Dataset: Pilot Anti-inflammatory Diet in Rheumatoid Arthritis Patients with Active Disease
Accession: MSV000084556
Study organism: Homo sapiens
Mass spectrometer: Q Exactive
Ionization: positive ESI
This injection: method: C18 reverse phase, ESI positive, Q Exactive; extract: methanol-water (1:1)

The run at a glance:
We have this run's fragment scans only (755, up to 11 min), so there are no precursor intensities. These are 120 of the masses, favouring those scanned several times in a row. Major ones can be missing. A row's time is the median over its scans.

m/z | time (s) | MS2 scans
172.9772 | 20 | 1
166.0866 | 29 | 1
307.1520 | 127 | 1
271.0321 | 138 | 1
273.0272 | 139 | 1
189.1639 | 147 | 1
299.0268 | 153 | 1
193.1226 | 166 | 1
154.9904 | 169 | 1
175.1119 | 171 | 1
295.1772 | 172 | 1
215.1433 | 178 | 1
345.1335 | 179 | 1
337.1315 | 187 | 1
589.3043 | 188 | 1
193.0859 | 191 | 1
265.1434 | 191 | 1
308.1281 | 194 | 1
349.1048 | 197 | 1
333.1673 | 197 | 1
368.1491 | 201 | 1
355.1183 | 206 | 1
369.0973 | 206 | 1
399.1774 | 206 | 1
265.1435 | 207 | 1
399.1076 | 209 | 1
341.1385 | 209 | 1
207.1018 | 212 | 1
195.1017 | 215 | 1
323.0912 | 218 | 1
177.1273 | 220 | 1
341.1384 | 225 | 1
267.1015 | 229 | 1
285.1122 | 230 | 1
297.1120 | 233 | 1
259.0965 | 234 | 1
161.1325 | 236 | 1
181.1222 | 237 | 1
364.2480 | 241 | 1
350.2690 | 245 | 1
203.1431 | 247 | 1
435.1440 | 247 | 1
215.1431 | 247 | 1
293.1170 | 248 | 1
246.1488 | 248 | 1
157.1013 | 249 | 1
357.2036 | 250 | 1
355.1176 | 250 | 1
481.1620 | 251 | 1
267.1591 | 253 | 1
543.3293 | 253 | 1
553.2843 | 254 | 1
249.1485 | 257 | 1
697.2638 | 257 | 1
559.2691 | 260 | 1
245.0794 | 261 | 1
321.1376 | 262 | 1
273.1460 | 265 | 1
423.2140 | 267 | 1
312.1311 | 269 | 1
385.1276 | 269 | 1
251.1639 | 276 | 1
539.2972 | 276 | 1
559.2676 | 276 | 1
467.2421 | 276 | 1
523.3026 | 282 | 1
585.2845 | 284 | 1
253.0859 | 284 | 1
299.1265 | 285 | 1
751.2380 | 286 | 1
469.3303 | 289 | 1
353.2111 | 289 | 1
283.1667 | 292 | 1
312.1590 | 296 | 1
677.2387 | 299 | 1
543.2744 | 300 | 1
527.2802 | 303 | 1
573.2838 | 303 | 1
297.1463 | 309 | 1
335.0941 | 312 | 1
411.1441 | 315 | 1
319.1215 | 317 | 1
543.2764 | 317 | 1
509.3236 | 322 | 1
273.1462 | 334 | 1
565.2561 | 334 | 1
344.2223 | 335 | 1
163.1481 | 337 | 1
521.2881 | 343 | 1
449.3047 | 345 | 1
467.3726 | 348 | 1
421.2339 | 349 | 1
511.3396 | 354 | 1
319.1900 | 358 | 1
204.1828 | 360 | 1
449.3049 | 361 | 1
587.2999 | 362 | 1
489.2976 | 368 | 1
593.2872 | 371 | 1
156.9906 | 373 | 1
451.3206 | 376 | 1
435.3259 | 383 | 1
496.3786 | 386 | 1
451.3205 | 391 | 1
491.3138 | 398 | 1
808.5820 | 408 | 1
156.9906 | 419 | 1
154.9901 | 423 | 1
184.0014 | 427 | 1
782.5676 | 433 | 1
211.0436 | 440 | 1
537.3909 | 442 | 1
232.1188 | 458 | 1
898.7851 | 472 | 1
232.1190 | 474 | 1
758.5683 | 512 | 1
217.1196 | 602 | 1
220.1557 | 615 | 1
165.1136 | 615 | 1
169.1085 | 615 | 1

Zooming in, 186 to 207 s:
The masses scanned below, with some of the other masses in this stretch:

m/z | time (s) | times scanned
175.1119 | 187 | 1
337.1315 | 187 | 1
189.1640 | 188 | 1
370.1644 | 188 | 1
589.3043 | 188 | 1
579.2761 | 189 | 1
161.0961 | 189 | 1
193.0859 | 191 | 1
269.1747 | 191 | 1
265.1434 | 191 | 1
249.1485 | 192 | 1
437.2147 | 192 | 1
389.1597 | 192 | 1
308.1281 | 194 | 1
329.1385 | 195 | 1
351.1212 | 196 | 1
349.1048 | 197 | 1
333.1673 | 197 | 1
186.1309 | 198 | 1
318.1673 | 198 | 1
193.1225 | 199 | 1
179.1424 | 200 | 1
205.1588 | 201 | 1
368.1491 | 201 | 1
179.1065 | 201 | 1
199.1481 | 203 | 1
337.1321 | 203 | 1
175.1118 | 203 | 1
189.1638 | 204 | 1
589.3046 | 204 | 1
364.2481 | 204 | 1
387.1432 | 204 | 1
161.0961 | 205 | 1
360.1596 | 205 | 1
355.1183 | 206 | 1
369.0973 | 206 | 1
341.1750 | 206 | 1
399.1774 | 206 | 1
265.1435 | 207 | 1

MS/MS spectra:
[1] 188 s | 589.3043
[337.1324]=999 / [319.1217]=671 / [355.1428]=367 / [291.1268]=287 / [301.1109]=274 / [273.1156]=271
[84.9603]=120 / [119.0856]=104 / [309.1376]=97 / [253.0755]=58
Best ion formula, uncertain: C33H41N4O6+. This scan alone may not settle the call. Confidence 0.52.

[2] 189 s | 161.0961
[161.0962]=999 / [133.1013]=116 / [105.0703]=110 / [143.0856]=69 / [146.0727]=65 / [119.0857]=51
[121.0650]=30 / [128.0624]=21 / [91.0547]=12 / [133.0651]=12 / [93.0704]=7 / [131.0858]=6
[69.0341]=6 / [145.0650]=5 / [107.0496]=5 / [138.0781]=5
Composition C11H13O+; not identified further. Confidence 1.00.

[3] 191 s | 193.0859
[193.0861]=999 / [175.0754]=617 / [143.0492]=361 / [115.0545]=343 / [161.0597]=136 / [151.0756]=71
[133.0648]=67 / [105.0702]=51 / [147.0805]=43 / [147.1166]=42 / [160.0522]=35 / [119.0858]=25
Precursor loses H2O to 175.0754, CH4O to 161.0597, C2H2O to 151.0756, C2H4O2 to 133.0648. [M+H]+ of C11H12O3, probably Dehydrozingerone, COc1cc(C=CC(C)=O)ccc1O. Confidence 0.79. Likely class: Cinnamic acids and derivatives.
Candidates for C11H12O3 [M+H]+, with the chance of each:
  79% Dehydrozingerone, COc1cc(C=CC(C)=O)ccc1O
  3% 4-(3-hydroxy-4-methoxyphenyl)but-3-en-2-one, COc1ccc(C=CC(C)=O)cc1O
  18% none of these

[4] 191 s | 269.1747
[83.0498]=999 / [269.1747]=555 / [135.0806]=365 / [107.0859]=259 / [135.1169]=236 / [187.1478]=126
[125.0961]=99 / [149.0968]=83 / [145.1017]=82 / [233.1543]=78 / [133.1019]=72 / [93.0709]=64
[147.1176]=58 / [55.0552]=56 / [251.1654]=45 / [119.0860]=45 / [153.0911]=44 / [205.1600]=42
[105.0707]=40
Composition C15H25O4+; not identified further. Confidence 0.99.

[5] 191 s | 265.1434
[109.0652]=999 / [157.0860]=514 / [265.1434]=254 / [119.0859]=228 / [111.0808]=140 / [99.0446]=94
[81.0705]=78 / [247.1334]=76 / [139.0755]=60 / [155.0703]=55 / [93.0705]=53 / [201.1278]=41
Fragments: 157.0860 C8H13O3+, 119.0859 C9H11+, 111.0808 C7H11O+, 109.0652 C7H9O+. Composition C15H21O4+; not identified further. Confidence 1.00.

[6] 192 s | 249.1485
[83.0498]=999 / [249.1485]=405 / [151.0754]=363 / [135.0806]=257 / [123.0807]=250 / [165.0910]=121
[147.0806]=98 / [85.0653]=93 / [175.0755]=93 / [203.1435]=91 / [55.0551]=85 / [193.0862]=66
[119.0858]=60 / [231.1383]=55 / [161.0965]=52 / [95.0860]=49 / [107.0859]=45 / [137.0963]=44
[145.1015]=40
Peaks explained: 165.0910 C10H13O2+, 151.0754 C9H11O2+, 147.0806 C10H11O+, 135.0806 C9H11O+, 123.0807 C8H11O+, 83.0498 C5H7O+. Composition C15H21O3+; not identified further. Confidence 1.00.

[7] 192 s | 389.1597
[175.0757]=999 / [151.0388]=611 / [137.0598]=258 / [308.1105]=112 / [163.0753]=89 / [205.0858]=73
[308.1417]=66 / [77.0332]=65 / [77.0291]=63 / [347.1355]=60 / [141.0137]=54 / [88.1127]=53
Best ion formula, uncertain: C21H25O7+. Confidence 0.83.
Candidates for C21H24O7 [M+H]+, with the chance of each:
  8% COc1cc(C(=O)CC2CC(O)CC(c3ccc(O)c(OC)c3)O2)ccc1O
  7% COc1cc(C2c3cc4c(cc3OC(C)(O)C2C)OCO4)cc(OC)c1OC
  4% COc1cc(C2OC(C)(C)OCC2Oc2ccc(C=O)cc2OC)ccc1O
  81% none of these

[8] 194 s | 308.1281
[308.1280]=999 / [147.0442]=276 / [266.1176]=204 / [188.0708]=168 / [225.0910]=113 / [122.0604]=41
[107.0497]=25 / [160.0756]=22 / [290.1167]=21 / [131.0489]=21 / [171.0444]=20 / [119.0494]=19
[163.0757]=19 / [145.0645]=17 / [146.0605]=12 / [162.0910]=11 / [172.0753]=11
Fragments: 266.1176 C17H16NO2+, 225.0910 C15H13O2+, 188.0708 C11H10NO2+, 147.0442 C9H7O2+. C19H18NO3+; most likely C19H17NO3 as [M+H]+. No structure assigned. Confidence 0.92.
Candidates for C19H17NO3 [M+H]+, with the chance of each:
  6% Nc1ccc(C=CC(=O)CC(=O)C=Cc2ccc(O)cc2)cc1
  3% Oc1ccc(C=CC2=NOC(C=Cc3ccc(O)cc3)C2)cc1
  3% NC(C=Cc1ccc(O)cc1)=CC(=O)C=Cc1ccc(O)cc1 (in silico)
  88% none of these

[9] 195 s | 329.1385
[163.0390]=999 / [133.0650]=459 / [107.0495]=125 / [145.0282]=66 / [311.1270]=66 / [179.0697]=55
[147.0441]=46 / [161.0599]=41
Composition C19H21O5+; not identified further. Confidence 1.00.

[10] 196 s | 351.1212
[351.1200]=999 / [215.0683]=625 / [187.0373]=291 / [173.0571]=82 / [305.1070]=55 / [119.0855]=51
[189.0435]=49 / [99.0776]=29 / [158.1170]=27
C19H20NaO5+; most likely C19H20O5 as [M+Na]+. No structure assigned. This ion alone may not settle the call. Confidence 0.92.

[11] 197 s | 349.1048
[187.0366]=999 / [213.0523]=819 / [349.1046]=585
Best ion formula, uncertain: C19H18NaO5+. Confidence 0.88.

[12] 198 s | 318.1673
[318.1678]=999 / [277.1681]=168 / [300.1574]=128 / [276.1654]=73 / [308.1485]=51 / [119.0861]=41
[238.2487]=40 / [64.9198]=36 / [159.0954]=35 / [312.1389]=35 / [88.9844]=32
Precursor loses H2O to 300.1574. Fragment formulas: 300.1574 C16H23NNaO3+, 119.0861 C9H11+. Best ion formula, uncertain: C16H25NNaO4+. Confidence 0.71.
Candidates for C16H25NO4 [M+Na]+, with the chance of each:
  11% Serratanidine, CC1(O)CC(O)C23CCCN4CCCC42C(=O)CC3C1O
  89% none of these

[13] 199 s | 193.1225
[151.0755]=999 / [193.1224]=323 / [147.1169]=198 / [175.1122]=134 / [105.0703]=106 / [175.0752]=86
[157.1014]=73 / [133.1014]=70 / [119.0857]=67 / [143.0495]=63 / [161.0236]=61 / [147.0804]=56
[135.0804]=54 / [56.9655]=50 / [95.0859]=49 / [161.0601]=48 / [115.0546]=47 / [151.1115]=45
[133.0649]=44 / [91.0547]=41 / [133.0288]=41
Fragment formulas: 175.1122 C12H15O+, 151.0755 C9H11O2+, 147.1169 C11H15+. Composition C12H17O2+; not identified further. Confidence 0.99.

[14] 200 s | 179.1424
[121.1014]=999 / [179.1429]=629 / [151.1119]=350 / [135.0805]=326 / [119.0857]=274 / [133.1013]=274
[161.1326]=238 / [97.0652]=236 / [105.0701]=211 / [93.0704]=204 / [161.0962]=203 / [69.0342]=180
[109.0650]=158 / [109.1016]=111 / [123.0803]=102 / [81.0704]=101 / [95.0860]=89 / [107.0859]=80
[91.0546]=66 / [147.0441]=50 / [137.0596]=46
Fragment formulas: 151.1119 C10H15O+, 135.0805 C9H11O+, 121.1014 C9H13+, 119.0857 C9H11+. Composition C12H19O+; not identified further. Confidence 1.00.

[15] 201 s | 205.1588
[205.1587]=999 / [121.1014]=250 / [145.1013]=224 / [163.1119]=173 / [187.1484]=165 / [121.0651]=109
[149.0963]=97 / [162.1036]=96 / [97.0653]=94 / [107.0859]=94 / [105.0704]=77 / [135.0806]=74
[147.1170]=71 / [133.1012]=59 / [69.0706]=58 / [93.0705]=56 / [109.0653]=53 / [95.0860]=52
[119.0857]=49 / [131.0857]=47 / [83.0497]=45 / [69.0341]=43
Assigned ions: 145.1013 C11H13+, 121.1014 C9H13+. Level 3: related to the [M+H-H2O]+ ion of 2-Methyl-6-methylidene-9-propan-2-yl-11-oxatricyclo[6.2.1.01,5]undecan-8-ol, C=C1CC2(O)OC3(CC2C(C)C)C(C)CCC13, with -CH2 (-14.0157 Da). That gives C14H21O+. The link is tentative.

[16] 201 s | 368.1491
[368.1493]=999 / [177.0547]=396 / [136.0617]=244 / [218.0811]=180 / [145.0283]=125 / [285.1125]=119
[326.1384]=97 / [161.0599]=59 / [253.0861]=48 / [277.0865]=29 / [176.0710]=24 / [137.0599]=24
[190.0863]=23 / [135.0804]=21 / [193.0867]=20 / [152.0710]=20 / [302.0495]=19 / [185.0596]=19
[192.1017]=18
Precursor loses C2H2O to 326.1384. C21H22NO5+; most likely C21H21NO5 as [M+H]+. No structure assigned. Confidence 0.77.
Candidates for C21H21NO5 [M+H]+, with the chance of each:
  10% COc1cc(C=CC(=O)C=C(N)C=Cc2ccc(O)c(OC)c2)ccc1O
  90% none of these

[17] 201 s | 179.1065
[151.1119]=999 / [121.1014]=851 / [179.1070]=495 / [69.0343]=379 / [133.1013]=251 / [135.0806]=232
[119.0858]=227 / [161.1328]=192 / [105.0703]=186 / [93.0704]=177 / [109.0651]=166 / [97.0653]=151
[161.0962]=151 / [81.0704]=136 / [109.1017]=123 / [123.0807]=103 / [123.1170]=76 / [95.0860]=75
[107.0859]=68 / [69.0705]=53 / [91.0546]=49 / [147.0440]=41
C11H15O2+; most likely C11H14O2 as [M+H]+. No structure assigned. Confidence 0.82.

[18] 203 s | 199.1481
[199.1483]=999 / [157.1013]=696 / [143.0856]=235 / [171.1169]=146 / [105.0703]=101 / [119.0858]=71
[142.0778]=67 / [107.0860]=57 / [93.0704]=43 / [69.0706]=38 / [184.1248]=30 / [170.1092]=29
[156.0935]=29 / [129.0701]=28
Composition C15H19+; not identified further. Confidence 1.00.

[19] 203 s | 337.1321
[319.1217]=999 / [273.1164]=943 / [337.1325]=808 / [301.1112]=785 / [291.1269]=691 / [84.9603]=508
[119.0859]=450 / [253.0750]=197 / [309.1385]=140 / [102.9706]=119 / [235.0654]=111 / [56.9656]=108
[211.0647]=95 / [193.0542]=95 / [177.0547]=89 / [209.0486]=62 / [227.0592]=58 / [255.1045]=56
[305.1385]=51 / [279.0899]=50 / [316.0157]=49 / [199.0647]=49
Precursor loses H2O to 319.1217, 2 H2O to 301.1112, CH2O2 to 291.1269, CH2O2 + H2O to 273.1164. Small ions: 119.0859 C9H11+. Candidate ion formulas, none certain: C14H25O7S+, score 0.17; C15H21N4O3S+, score 0.09.

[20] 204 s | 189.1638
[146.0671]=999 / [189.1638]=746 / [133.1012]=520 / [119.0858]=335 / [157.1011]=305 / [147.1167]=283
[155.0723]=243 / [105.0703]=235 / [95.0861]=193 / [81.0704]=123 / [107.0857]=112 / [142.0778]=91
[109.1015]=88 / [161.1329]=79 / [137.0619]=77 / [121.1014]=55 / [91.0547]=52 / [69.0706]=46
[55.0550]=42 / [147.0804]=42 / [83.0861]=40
Precursor loses C3H6 to 147.1167, C4H8 to 133.1012. Composition C14H21+; not identified further. Confidence 1.00.

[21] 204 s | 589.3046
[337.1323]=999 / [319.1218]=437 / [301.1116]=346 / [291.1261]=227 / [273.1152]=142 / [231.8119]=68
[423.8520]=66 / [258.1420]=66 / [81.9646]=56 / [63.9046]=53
Best ion formula, uncertain: C33H41N4O6+. This scan alone may not settle the call. Confidence 0.57.
Candidates for C33H40N4O6 [M+H]+, with the chance of each:
  27% C=CC1=C(C)C(CC2=NC(=Cc3[nH]c(CC4NC(=O)C(C)=C4CC)c(C)c3CCC(=O)O)C(CCC(=O)O)=C2C)NC1=O
  73% none of these

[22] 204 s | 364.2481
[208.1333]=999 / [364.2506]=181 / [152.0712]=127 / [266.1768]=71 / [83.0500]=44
Peaks explained: 208.1333 C12H18NO2+, 152.0712 C8H10NO2+, 83.0500 C5H7O+. Best ion formula, uncertain: C21H34NO4+. Confidence 0.85.

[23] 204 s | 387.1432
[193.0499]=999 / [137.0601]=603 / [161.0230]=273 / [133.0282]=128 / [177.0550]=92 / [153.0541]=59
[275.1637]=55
Assigned product ions: 193.0499 C10H9O4+, 161.0230 C9H5O3+, 137.0601 C8H9O2+. C21H23O7+; most likely C21H22O7 as [M+H]+. No structure assigned. Confidence 0.92.

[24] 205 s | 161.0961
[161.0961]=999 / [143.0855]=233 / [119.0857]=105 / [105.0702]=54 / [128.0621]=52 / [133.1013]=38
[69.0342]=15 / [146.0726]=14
Peaks explained: 143.0855 C11H11+, 133.1013 C10H13+, 119.0857 C9H11+, 105.0702 C8H9+, 69.0342 C4H5O+. Composition C11H13O+; not identified further. Confidence 1.00.

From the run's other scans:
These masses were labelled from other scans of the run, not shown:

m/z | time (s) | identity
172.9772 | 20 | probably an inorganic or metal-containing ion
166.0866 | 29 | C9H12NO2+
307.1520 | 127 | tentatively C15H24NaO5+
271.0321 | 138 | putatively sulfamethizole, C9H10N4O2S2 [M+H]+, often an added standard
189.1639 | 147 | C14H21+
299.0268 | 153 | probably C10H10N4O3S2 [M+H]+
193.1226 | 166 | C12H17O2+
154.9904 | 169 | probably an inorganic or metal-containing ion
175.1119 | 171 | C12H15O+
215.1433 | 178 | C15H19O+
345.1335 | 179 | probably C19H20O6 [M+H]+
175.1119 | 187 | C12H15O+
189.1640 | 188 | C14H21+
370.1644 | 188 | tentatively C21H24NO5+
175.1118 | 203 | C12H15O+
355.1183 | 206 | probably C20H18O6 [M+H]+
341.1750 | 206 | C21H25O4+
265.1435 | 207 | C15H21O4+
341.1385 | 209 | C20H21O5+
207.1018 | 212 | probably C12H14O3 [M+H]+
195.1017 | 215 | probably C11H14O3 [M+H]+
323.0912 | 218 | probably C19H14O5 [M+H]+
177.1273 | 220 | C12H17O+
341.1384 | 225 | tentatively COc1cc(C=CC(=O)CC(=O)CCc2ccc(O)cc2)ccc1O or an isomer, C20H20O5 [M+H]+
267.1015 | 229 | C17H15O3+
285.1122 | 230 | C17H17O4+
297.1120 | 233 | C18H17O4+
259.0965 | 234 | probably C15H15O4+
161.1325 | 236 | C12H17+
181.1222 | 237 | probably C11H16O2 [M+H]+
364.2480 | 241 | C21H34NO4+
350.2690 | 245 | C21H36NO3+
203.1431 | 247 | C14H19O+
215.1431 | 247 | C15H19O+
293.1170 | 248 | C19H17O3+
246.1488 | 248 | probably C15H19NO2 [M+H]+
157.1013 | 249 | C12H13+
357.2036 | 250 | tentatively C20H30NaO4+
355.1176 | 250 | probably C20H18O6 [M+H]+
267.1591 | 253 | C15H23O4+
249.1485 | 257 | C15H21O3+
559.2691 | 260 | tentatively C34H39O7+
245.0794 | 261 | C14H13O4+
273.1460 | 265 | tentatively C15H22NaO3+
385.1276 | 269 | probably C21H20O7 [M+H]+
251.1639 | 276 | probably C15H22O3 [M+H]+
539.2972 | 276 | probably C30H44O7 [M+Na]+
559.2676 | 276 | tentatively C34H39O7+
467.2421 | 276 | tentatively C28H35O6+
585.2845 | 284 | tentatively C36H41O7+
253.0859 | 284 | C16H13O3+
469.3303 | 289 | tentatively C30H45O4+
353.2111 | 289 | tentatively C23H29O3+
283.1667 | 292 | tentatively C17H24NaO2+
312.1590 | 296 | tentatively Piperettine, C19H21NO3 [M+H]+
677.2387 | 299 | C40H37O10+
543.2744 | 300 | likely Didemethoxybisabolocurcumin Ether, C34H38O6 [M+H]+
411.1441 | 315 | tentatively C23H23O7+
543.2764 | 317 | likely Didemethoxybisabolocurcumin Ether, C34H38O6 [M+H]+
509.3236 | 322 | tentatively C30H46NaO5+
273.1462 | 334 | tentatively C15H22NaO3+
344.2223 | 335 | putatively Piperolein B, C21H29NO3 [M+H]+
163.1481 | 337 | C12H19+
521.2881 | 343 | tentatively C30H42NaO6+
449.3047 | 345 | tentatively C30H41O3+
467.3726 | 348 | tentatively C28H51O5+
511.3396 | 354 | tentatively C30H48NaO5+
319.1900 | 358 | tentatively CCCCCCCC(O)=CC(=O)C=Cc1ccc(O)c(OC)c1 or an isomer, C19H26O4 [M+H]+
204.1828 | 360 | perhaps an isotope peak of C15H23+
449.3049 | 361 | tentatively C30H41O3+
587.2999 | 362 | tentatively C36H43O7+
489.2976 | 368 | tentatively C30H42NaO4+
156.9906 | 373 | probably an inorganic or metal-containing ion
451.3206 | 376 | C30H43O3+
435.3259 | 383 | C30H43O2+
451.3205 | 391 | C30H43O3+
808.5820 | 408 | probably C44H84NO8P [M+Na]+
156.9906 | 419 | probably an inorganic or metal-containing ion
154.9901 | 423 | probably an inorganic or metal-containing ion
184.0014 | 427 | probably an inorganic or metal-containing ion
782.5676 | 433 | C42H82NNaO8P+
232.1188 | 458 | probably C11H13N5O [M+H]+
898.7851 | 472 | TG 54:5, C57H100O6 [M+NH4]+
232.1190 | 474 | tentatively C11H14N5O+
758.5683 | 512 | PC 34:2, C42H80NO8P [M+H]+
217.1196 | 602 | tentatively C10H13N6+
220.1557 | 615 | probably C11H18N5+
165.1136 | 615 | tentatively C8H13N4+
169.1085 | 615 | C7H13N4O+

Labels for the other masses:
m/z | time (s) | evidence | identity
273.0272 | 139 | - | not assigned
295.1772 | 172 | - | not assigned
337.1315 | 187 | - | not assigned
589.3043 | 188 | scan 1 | tentatively C33H41N4O6+
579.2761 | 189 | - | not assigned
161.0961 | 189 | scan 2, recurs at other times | C11H13O+ (perhaps background, or a peak's tail)
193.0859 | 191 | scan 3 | likely Dehydrozingerone, C11H12O3 [M+H]+
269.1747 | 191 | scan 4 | C15H25O4+
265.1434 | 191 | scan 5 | C15H21O4+
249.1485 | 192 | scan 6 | C15H21O3+
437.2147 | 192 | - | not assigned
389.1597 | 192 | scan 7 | tentatively C21H25O7+
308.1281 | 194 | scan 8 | probably C19H17NO3 [M+H]+
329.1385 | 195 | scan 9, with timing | probably [M+H]+ of the molecule that gives 351.1212 (C19H20O5)
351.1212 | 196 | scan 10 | probably C19H20O5 [M+Na]+
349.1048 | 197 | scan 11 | tentatively C19H18NaO5+
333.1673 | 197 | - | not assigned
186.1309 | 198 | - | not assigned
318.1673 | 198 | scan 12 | tentatively C16H25NNaO4+
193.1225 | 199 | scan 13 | C12H17O2+
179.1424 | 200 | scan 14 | C12H19O+
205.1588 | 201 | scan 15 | C14H21O+
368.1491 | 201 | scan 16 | probably C21H21NO5 [M+H]+
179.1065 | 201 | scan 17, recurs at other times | probably C11H14O2 [M+H]+ (perhaps background, or a peak's tail)
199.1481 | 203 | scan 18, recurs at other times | C15H19+ (perhaps background, or a peak's tail)
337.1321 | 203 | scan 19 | not assigned
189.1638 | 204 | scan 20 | C14H21+
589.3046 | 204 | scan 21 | tentatively C33H41N4O6+
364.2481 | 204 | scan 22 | tentatively C21H34NO4+
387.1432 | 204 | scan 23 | probably C21H22O7 [M+H]+
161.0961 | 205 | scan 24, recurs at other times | C11H13O+ (perhaps background, or a peak's tail)
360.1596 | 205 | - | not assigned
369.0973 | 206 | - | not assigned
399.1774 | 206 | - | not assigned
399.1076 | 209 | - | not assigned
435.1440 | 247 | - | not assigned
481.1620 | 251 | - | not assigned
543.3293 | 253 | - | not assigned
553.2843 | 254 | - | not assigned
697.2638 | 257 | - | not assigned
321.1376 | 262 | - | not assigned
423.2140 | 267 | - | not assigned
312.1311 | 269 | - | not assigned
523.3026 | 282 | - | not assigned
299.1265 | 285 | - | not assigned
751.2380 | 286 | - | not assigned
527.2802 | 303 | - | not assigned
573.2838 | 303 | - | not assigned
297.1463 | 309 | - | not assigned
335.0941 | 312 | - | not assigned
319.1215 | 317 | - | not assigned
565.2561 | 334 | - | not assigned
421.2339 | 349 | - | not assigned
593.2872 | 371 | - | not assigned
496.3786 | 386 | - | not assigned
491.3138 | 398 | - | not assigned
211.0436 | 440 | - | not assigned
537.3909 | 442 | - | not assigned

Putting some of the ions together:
- At 196 s, 2 masses probably come from one molecule, C19H20O5: 351.1212 [M+Na]+ and 329.1385 [M+H]+.